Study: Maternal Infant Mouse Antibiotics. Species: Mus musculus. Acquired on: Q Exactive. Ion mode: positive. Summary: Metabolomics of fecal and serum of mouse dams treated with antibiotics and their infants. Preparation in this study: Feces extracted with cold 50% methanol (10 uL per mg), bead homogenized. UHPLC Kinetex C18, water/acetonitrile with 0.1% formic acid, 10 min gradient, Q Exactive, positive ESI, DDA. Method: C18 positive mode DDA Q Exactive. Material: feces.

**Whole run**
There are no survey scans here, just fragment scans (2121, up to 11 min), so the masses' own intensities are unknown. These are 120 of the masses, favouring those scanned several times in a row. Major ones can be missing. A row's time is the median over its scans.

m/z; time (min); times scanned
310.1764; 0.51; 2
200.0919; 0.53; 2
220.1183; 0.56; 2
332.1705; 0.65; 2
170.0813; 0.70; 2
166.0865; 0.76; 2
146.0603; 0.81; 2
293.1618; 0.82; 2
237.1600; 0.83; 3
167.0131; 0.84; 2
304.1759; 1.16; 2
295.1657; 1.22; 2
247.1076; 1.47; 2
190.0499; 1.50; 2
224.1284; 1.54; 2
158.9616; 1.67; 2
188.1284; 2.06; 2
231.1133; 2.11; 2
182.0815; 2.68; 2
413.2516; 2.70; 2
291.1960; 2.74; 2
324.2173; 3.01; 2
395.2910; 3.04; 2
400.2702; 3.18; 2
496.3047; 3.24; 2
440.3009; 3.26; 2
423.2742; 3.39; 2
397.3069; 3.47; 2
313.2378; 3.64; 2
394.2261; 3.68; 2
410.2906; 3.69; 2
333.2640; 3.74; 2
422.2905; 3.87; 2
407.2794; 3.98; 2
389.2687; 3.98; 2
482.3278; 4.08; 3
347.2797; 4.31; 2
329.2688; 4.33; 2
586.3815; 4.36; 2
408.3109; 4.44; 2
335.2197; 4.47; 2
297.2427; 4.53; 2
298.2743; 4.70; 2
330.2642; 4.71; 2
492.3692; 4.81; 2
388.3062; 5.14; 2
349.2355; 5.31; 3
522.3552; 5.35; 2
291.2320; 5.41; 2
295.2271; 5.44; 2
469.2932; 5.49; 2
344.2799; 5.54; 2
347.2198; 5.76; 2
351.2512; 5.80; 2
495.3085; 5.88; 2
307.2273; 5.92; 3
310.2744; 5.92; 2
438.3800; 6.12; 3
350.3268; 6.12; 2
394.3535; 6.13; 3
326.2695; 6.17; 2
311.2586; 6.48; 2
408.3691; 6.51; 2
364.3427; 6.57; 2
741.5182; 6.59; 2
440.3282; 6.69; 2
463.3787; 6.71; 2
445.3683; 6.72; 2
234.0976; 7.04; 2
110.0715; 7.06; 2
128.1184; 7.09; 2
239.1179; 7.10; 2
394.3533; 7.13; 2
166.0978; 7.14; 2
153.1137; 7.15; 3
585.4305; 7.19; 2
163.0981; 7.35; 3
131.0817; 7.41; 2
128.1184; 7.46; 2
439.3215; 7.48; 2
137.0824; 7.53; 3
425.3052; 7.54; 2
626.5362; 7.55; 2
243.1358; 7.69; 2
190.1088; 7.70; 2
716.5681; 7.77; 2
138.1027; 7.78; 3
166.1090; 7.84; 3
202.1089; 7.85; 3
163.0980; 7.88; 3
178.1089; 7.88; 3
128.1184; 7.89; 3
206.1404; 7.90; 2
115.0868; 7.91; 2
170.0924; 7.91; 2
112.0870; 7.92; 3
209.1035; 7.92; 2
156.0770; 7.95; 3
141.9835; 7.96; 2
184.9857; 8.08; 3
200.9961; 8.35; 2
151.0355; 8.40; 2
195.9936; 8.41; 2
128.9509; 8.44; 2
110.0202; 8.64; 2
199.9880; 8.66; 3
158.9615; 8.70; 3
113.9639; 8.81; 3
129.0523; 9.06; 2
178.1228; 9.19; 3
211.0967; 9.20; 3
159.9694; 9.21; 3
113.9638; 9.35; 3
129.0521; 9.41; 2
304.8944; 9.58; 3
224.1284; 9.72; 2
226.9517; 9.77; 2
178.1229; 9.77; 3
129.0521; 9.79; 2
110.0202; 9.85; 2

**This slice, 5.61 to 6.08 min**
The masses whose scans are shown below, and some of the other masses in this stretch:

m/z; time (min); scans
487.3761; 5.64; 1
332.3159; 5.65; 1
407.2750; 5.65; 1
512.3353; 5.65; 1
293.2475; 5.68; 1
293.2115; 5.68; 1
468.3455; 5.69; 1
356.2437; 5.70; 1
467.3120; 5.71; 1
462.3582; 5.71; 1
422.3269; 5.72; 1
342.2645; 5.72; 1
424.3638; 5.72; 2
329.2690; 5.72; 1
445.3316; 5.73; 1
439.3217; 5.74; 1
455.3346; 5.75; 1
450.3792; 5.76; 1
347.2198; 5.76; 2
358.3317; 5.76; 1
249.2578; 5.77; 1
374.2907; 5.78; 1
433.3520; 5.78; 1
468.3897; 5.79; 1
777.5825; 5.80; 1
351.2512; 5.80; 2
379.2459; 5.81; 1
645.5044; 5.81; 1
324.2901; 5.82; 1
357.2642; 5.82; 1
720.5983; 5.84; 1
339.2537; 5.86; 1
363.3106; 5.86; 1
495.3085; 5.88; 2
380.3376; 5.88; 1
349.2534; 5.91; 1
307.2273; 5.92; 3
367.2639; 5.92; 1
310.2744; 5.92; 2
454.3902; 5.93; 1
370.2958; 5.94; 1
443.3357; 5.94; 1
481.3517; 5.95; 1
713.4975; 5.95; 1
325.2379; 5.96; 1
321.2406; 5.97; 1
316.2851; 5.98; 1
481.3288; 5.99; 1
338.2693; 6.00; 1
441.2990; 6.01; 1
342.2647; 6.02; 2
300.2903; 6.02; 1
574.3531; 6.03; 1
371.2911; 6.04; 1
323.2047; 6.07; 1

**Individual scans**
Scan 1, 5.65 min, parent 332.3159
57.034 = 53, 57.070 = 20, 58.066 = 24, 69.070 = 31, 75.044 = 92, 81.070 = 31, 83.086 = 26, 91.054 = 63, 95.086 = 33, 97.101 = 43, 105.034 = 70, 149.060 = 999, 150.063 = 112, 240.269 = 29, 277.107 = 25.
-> Tentative composition C19H42NO3+. This ion alone may not settle the call.

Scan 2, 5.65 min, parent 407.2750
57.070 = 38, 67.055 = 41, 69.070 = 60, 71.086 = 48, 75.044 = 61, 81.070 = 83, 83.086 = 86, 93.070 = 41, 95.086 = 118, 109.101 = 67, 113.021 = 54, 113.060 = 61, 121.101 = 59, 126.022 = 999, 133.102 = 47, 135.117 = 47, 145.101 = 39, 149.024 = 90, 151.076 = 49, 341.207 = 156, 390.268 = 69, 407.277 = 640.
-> Fragments with one fitting formula: 113.060 C6H9O2+, 109.101 C8H13+, 95.086 C7H11+, 83.086 C6H11+, 81.070 C6H9+, 75.044 C3H7O2+, 69.070 C5H9+.

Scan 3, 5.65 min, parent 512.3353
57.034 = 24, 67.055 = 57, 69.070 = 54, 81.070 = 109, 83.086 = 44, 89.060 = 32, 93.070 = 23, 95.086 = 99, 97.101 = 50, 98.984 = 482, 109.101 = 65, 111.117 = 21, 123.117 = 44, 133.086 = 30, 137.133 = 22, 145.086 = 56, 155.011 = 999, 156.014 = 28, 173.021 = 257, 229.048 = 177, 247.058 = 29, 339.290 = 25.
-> Tentative composition C24H51NO8P+. This ion alone may not settle the call. Estimated probability 0.89.
Peaks:
67.055 C5H7+
69.070 C5H9+
81.070 C6H9+
83.086 C6H11+
95.086 C7H11+
97.101 C7H13+
98.984 H4O4P+
109.101 C8H13+
123.117 C9H15+
145.086 C7H13O3+
155.011 C3H8O5P+
173.021 C3H10O6P+
229.048 C6H14O7P+

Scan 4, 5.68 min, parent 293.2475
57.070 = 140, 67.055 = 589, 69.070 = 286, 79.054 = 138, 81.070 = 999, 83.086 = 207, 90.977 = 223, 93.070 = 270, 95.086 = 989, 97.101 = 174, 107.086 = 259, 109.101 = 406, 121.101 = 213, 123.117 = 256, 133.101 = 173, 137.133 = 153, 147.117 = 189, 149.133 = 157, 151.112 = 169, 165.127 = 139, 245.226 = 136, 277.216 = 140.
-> A weak lead: FA 18:3 methyl ester, C19H32O2, [M+H]+. Estimated probability 0.82.
Peaks:
57.070 C4H9+
67.055 C5H7+
69.070 C5H9+
79.054 C6H7+
81.070 C6H9+
83.086 C6H11+
93.070 C7H9+
95.086 C7H11+
97.101 C7H13+
107.086 C8H11+
109.101 C8H13+
123.117 C9H15+
137.133 C10H17+
147.117 C11H15+
149.133 C11H17+
151.112 C10H15O+
165.127 C11H17O+
245.226 C18H29+ loss of CH4O2
277.216 C18H29O2+ loss of CH4

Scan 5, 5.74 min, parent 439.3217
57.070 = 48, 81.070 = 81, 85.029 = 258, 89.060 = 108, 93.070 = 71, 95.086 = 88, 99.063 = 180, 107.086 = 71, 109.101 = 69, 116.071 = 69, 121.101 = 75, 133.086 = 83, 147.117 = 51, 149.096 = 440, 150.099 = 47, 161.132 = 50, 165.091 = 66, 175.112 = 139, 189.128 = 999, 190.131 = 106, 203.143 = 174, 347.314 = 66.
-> C29H43O3+; most likely C29H42O3 as [M+H]+. No structure assigned. Estimated probability 0.84.
Structure candidates for C29H42O3 [M+H]+, most likely first:
0.06 CC(=CCCC(C)=CCCC1(C)CCc2c(C)cc(C)c(C)c2O1)CCC=C(C)C(=O)O (in silico)
0.04 CC(=CCCC(C)=CCCC1(C)CCc2c(C)c(O)c(C)c(C)c2O1)CCC=C1COC1
0.90 other
Peaks:
57.070 C4H9+
81.070 C6H9+
85.029 C4H5O2+
93.070 C7H9+
95.086 C7H11+
107.086 C8H11+
109.101 C8H13+
147.117 C11H15+
149.096 C10H13O+
161.132 C12H17+
165.091 C10H13O2+
175.112 C12H15O+
189.128 C13H17O+
203.143 C14H19O+

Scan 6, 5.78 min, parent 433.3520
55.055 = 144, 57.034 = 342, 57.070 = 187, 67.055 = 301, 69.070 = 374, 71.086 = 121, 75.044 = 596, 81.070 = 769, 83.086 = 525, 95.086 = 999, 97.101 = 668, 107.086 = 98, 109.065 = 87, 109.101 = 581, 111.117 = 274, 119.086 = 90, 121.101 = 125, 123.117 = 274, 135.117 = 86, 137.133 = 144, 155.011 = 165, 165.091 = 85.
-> C24H49O6+; most likely C24H48O6 as [M+H]+. No structure assigned. Estimated probability 0.74.
Peaks:
55.055 C4H7+
57.034 C3H5O+
57.070 C4H9+
67.055 C5H7+
69.070 C5H9+
71.086 C5H11+
75.044 C3H7O2+
81.070 C6H9+
83.086 C6H11+
95.086 C7H11+
97.101 C7H13+
107.086 C8H11+
109.065 C7H9O+
109.101 C8H13+
111.117 C8H15+
119.086 C9H11+
123.117 C9H15+
137.133 C10H17+
165.091 C10H13O2+

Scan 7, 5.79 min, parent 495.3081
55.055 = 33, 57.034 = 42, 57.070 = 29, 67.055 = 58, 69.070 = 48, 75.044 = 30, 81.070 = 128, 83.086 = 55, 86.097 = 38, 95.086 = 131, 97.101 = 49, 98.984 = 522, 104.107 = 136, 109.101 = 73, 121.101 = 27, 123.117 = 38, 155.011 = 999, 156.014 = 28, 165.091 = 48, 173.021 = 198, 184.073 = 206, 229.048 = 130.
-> C24H48O8P+; most likely C24H47O8P as [M+H]+. No structure assigned. Estimated probability 0.97. Likely class: Glycerophospholipids.
Peaks:
57.034 C3H5O+
67.055 C5H7+
69.070 C5H9+
81.070 C6H9+
83.086 C6H11+
95.086 C7H11+
97.101 C7H13+
98.984 H4O4P+
109.101 C8H13+
155.011 C3H8O5P+
165.091 C10H13O2+
173.021 C3H10O6P+
229.048 C6H14O7P+

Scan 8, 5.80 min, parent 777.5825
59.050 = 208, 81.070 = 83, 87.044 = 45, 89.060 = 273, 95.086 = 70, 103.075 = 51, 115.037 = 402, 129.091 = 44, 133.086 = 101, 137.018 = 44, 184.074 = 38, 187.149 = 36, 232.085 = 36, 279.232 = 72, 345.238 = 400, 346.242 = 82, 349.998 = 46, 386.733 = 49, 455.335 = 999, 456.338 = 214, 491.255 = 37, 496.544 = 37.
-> Fragments with one fitting formula: 103.075 C5H11O2+, 95.086 C7H11+, 89.060 C4H9O2+, 81.070 C6H9+, 59.050 C3H7O+. Often a marker: 89.060 (polyethylene glycol unit); isomers are possible.

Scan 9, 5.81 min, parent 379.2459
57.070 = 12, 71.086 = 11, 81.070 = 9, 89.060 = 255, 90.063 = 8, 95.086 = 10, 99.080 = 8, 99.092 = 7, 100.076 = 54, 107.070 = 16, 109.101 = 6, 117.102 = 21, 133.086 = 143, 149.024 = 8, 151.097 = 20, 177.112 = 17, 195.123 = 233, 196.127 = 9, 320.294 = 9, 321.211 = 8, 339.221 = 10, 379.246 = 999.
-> C20H36NaO5+; most likely C20H36O5 as [M+Na]+. No structure assigned. This ion alone may not settle the call. Estimated probability 0.88.
Peaks:
57.070 C4H9+
71.086 C5H11+
95.086 C7H11+
107.070 C4H11O3+
151.097 C6H15O4+
195.123 C8H19O5+
379.246 C20H36NaO5+ precursor

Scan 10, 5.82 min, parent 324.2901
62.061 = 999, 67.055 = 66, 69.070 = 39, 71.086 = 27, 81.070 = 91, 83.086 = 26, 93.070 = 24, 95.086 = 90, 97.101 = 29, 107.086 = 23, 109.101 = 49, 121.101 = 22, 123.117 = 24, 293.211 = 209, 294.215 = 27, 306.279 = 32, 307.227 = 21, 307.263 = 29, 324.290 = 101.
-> A weak lead: NAE 18:2, C20H37NO2, [M+H]+. Estimated probability 0.55.
Peaks:
62.061 C2H8NO+
67.055 C5H7+
81.070 C6H9+
95.086 C7H11+
109.101 C8H13+
324.290 C20H38NO2+ precursor

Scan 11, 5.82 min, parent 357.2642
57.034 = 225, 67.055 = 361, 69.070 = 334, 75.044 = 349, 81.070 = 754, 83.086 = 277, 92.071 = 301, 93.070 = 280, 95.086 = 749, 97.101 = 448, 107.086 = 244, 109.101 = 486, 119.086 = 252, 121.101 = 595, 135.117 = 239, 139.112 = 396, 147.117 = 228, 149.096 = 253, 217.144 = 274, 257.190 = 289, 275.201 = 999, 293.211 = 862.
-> Comes out with scan 9, and together they fit one molecule, C20H36O5, as [M+Na]+ there and [M+H]+ here. The ion is then C20H37O5+.
Peaks:
57.034 C3H5O+
67.055 C5H7+
69.070 C5H9+
75.044 C3H7O2+
81.070 C6H9+
83.086 C6H11+
93.070 C7H9+
95.086 C7H11+
97.101 C7H13+
107.086 C8H11+
109.101 C8H13+
119.086 C9H11+
139.112 C9H15O+
147.117 C11H15+
149.096 C10H13O+
217.144 C11H21O4+
257.190 C18H25O+
275.201 C18H27O2+
293.211 C18H29O3+

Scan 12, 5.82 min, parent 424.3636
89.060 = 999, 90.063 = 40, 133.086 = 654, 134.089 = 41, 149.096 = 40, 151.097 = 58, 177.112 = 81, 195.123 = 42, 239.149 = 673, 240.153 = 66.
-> [M+NH4]+ of C22H46O6; probably Laureth-5, CCCCCCCCCCCCOCCOCCOCCOCCOCCO or a near isomer. Estimated probability 0.78. Likely class: Organooxygen compounds.
Structure candidates for C22H46O6 [M+NH4]+, most likely first:
0.49 Laureth-5, CCCCCCCCCCCCOCCOCCOCCOCCOCCO
0.17 CCCCCCCCCCC(C)OCCOCCOCCOCCOCCO
0.09 CCCCCCCCCC(CC)OCCOCCOCCOCCOCCO
0.04 CCCCCCCC(CCCC)OCCOCCOCCOCCOCCO
0.21 other
Peaks:
149.096 C10H13O+
151.097 C6H15O4+
195.123 C8H19O5+
239.149 C10H23O6+

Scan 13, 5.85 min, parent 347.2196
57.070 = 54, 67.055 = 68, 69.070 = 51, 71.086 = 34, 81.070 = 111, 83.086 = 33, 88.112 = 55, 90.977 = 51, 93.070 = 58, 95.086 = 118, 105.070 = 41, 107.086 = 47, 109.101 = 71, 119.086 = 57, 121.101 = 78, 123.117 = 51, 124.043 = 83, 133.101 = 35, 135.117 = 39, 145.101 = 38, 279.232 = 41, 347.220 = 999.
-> Tentative composition C19H32NaO4+. Estimated probability 0.54.
Peaks:
57.070 C4H9+
67.055 C5H7+
69.070 C5H9+
71.086 C5H11+
81.070 C6H9+
83.086 C6H11+
93.070 C7H9+
95.086 C7H11+
105.070 C8H9+
107.086 C8H11+
109.101 C8H13+
119.086 C9H11+
123.117 C9H15+
145.101 C11H13+
279.232 C18H31O2+ loss of CHNaO2
347.220 C19H32NaO4+ precursor

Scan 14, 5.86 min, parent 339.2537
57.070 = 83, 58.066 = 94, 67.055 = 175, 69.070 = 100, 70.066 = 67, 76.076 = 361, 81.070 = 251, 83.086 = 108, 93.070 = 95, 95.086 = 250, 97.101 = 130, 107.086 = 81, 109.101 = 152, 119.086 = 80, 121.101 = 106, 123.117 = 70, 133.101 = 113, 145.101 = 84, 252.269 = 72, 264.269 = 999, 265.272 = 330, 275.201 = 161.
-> Composition C20H35O4+; not identified further. Some main peaks are unassigned, so the spectrum may be mixed.

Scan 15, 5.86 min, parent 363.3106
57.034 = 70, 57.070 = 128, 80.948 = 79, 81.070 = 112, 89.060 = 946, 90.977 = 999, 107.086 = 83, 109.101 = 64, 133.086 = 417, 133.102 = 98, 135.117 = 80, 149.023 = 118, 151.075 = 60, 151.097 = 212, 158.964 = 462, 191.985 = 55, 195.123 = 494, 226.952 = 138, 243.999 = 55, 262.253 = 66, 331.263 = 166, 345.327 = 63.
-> C20H43O5+; most likely C20H42O5 as [M+H]+. No structure assigned. Estimated probability 0.95. Likely class: Organooxygen compounds.
Peaks:
57.034 C3H5O+
57.070 C4H9+
81.070 C6H9+
107.086 C8H11+
109.101 C8H13+
151.097 C6H15O4+
195.123 C8H19O5+

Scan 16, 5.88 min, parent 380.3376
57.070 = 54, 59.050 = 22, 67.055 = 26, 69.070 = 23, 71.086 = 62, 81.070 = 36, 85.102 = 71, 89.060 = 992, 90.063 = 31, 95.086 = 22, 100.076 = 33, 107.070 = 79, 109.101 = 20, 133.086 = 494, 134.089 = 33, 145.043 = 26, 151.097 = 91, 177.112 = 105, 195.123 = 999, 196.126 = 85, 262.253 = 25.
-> Elutes with scan 15, and together they fit one molecule, C20H42O5, as [M+H]+ there and [M+NH4]+ here. Tentatively 3,6,9,12-Tetraoxatetracosan-1-ol, CCCCCCCCCCCCOCCOCCOCCOCCO or a related isomer (C20H42O5, [M+NH4]+). Estimated probability 0.69. Likely class: Organooxygen compounds.
Peaks:
57.070 C4H9+
71.086 C5H11+
85.102 C6H13+
107.070 C4H11O3+
151.097 C6H15O4+
195.123 C8H19O5+

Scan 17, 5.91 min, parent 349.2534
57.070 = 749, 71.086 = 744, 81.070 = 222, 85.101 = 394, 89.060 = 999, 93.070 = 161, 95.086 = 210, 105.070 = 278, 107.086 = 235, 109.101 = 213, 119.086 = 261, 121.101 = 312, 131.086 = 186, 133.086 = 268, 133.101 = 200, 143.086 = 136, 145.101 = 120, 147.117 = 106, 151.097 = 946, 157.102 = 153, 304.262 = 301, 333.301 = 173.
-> Tentative composition C25H33O+. This ion alone may not settle the call. Estimated probability 0.85.
Peaks:
57.070 C4H9+
71.086 C5H11+
81.070 C6H9+
85.101 C6H13+
93.070 C7H9+
95.086 C7H11+
105.070 C8H9+
107.086 C8H11+
109.101 C8H13+
119.086 C9H11+
131.086 C10H11+
143.086 C11H11+
145.101 C11H13+
147.117 C11H15+
157.102 C12H13+

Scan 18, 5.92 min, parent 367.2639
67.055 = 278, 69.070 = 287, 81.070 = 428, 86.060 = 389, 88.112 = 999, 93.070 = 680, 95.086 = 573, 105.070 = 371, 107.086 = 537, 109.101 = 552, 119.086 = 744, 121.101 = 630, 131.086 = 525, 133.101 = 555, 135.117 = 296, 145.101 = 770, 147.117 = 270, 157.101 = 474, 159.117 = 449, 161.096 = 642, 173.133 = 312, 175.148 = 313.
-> Composition C25H35O2+; not identified further. Estimated probability 0.99. Likely class: Prenol lipids.
Structure candidates, most likely first:
0.19 CC(C=O)=CC=CC=C(C)C=CC=C(C)C=CC1C(C)=CC(O)CC1(C)C as [M+H]+
0.08 CC(C=O)=CC=CC=C(C)C=CC=C(C)C=CC1(O)C(C)(C)CCCC1(C)O as [M+H-H2O]+
0.73 other
Peaks:
67.055 C5H7+
69.070 C5H9+
81.070 C6H9+
93.070 C7H9+
95.086 C7H11+
105.070 C8H9+
107.086 C8H11+
109.101 C8H13+
119.086 C9H11+
131.086 C10H11+
145.101 C11H13+
147.117 C11H15+
157.101 C12H13+
159.117 C12H15+
161.096 C11H13O+
173.133 C13H17+
175.148 C13H19+

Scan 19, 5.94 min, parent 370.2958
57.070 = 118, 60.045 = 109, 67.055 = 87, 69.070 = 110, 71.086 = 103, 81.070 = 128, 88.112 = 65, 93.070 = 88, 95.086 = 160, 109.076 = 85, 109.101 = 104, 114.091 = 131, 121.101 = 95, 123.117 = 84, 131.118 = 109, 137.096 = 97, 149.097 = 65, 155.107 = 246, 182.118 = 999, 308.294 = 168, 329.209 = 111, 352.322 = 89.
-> Composition C21H40NO4+; not identified further. Estimated probability 0.96.
Peaks:
57.070 C4H9+
67.055 C5H7+
69.070 C5H9+
71.086 C5H11+
81.070 C6H9+
93.070 C7H9+
95.086 C7H11+
109.101 C8H13+
123.117 C9H15+
137.096 C9H13O+
149.097 C10H13O+
155.107 C9H15O2+
182.118 C10H16NO2+
308.294 C20H38NO+ loss of CH2O3

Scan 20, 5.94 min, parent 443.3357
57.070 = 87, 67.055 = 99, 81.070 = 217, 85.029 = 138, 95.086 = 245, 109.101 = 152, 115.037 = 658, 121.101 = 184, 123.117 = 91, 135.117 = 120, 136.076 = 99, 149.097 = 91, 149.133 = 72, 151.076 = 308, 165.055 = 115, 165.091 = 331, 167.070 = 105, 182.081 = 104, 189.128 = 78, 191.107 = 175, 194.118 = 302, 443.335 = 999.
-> Fragments with one fitting formula: 151.076 C9H11O2+, 149.133 C11H17+, 149.097 C10H13O+, 136.076 C8H10NO+, 123.117 C9H15+, 109.101 C8H13+, 95.086 C7H11+, 85.029 C4H5O2+, 81.070 C6H9+, 67.055 C5H7+, 57.070 C4H9+. Often a marker: 136.076 (tyrosine immonium); isomers are possible.

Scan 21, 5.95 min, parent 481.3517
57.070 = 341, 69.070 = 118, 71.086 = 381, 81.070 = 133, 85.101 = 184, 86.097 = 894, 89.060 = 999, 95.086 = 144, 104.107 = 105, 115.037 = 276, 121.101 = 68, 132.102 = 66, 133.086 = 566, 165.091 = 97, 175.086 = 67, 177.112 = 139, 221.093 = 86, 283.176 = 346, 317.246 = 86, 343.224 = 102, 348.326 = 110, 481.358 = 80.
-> Fragments with one fitting formula: 132.102 C6H14NO2+, 104.107 C5H14NO+, 95.086 C7H11+, 89.060 C4H9O2+, 86.097 C5H12N+, 85.101 C6H13+, 81.070 C6H9+, 71.086 C5H11+, 69.070 C5H9+, 57.070 C4H9+. Often a marker: 89.060 (polyethylene glycol unit), 86.097 (leucine or isoleucine immonium); isomers are possible.

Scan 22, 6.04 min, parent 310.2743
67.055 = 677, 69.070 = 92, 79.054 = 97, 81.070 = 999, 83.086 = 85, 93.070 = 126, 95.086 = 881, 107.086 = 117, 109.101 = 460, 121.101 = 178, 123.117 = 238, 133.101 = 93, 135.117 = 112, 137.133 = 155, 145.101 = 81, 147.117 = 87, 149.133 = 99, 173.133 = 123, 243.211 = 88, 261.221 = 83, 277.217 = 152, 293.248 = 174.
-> A weak lead: FA 18:3 methyl ester, C19H32O2, [M+NH4]+. Estimated probability 0.56.
Peaks:
67.055 C5H7+
69.070 C5H9+
79.054 C6H7+
81.070 C6H9+
83.086 C6H11+
93.070 C7H9+
95.086 C7H11+
107.086 C8H11+
109.101 C8H13+
123.117 C9H15+
137.133 C10H17+
145.101 C11H13+
147.117 C11H15+
149.133 C11H17+
243.211 C18H27+
261.221 C18H29O+
293.248 C19H33O2+ loss of NH3

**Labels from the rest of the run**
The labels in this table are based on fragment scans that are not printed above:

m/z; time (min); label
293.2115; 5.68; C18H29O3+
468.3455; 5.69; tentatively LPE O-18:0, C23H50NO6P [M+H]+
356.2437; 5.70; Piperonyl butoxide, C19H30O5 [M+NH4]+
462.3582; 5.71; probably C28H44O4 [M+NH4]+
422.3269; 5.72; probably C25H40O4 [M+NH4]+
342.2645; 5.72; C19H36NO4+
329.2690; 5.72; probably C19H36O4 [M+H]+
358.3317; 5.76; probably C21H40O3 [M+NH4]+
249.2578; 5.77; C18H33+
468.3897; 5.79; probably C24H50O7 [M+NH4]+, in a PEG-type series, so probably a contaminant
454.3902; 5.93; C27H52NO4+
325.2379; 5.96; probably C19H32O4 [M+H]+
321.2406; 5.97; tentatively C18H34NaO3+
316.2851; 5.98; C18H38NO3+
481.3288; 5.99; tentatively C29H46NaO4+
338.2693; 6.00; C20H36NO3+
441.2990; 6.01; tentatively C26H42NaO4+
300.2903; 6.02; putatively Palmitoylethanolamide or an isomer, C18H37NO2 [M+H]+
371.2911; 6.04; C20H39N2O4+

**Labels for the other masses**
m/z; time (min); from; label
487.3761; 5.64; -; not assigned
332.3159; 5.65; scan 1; tentatively C19H42NO3+
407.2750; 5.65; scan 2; not assigned
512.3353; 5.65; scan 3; tentatively C24H51NO8P+
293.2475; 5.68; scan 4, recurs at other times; tentatively FA 18:3 methyl ester, C19H32O2 [M+H]+ (perhaps background, or a peak's tail)
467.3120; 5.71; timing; probably [M+Na]+ of the molecule that gives 462.3582 (C28H44O4)
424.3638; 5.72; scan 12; likely Laureth-5 or an isomer, C22H46O6 [M+NH4]+, usually a lab contaminant
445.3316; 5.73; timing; probably [M+H]+ of the molecule that gives 462.3582 (C28H44O4)
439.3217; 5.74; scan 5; probably C29H42O3 [M+H]+
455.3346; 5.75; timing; probably [M+Na]+ of the molecule that gives 433.3520 (C24H48O6)
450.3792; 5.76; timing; probably [M+NH4]+ of the molecule that gives 433.3520 (C24H48O6)
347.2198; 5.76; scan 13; tentatively C19H32NaO4+
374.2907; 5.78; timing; probably [M+NH4]+ of the molecule that gives 357.2642 (C20H36O5)
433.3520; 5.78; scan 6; probably C24H48O6 [M+H]+
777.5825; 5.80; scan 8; not assigned
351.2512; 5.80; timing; probably [M+Na]+ of the molecule that gives 329.2690 (C19H36O4)
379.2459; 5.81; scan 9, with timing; probably [M+Na]+ of the molecule that gives 357.2642 (C20H36O5)
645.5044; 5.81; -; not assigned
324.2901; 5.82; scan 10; tentatively NAE 18:2, C20H37NO2 [M+H]+
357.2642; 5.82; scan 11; probably C20H36O5 [M+H]+
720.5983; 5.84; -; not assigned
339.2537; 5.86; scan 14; probably C20H35O4+ (the spectrum may be mixed)
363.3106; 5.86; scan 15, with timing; probably [M+H]+ of the molecule that gives 380.3376 (tentatively 3,6,9,12-Tetraoxatetracosan-1-ol or an isomer), usually a lab contaminant
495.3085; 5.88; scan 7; probably C24H47O8P [M+H]+
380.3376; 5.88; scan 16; tentatively 3,6,9,12-Tetraoxatetracosan-1-ol or an isomer, C20H42O5 [M+NH4]+, usually a lab contaminant
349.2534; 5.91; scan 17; tentatively C25H33O+
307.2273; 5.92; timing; probably [M+H-H2O]+ of the molecule that gives 325.2379 (C19H32O4)
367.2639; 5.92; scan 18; C25H35O2+
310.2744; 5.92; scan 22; tentatively FA 18:3 methyl ester, C19H32O2 [M+NH4]+
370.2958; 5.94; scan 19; C21H40NO4+
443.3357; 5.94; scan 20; not assigned
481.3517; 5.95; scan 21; not assigned
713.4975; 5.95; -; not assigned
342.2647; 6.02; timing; probably [M+NH4]+ of the molecule that gives 325.2379 (C19H32O4)
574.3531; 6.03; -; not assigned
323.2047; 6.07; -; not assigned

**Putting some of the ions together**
- At 5.71 min, 3 masses probably come from one molecule, C28H44O4: 462.3582 [M+NH4]+, 445.3316 [M+H]+ and 467.3120 [M+Na]+.
- At 5.72 min, 2 masses probably come from one molecule, C19H36O4: 329.2690 [M+H]+ and 351.2512 [M+Na]+.
- At 5.78 min, 3 masses probably come from one molecule, C24H48O6: 433.3520 [M+H]+, 455.3346 [M+Na]+ and 450.3792 [M+NH4]+.
- At 5.82 min, 3 masses probably come from one molecule, C20H36O5: 357.2642 [M+H]+, 379.2459 [M+Na]+ and 374.2907 [M+NH4]+.
- At 5.88 min, 2 masses probably come from one molecule, tentatively 3,6,9,12-Tetraoxatetracosan-1-ol or an isomer (C20H42O5), usually a lab contaminant: 380.3376 [M+NH4]+ and 363.3106 [M+H]+.
- At 5.96 min, 3 masses probably come from one molecule, C19H32O4: 325.2379 [M+H]+, 342.2647 [M+NH4]+ and 307.2273 [M+H-H2O]+.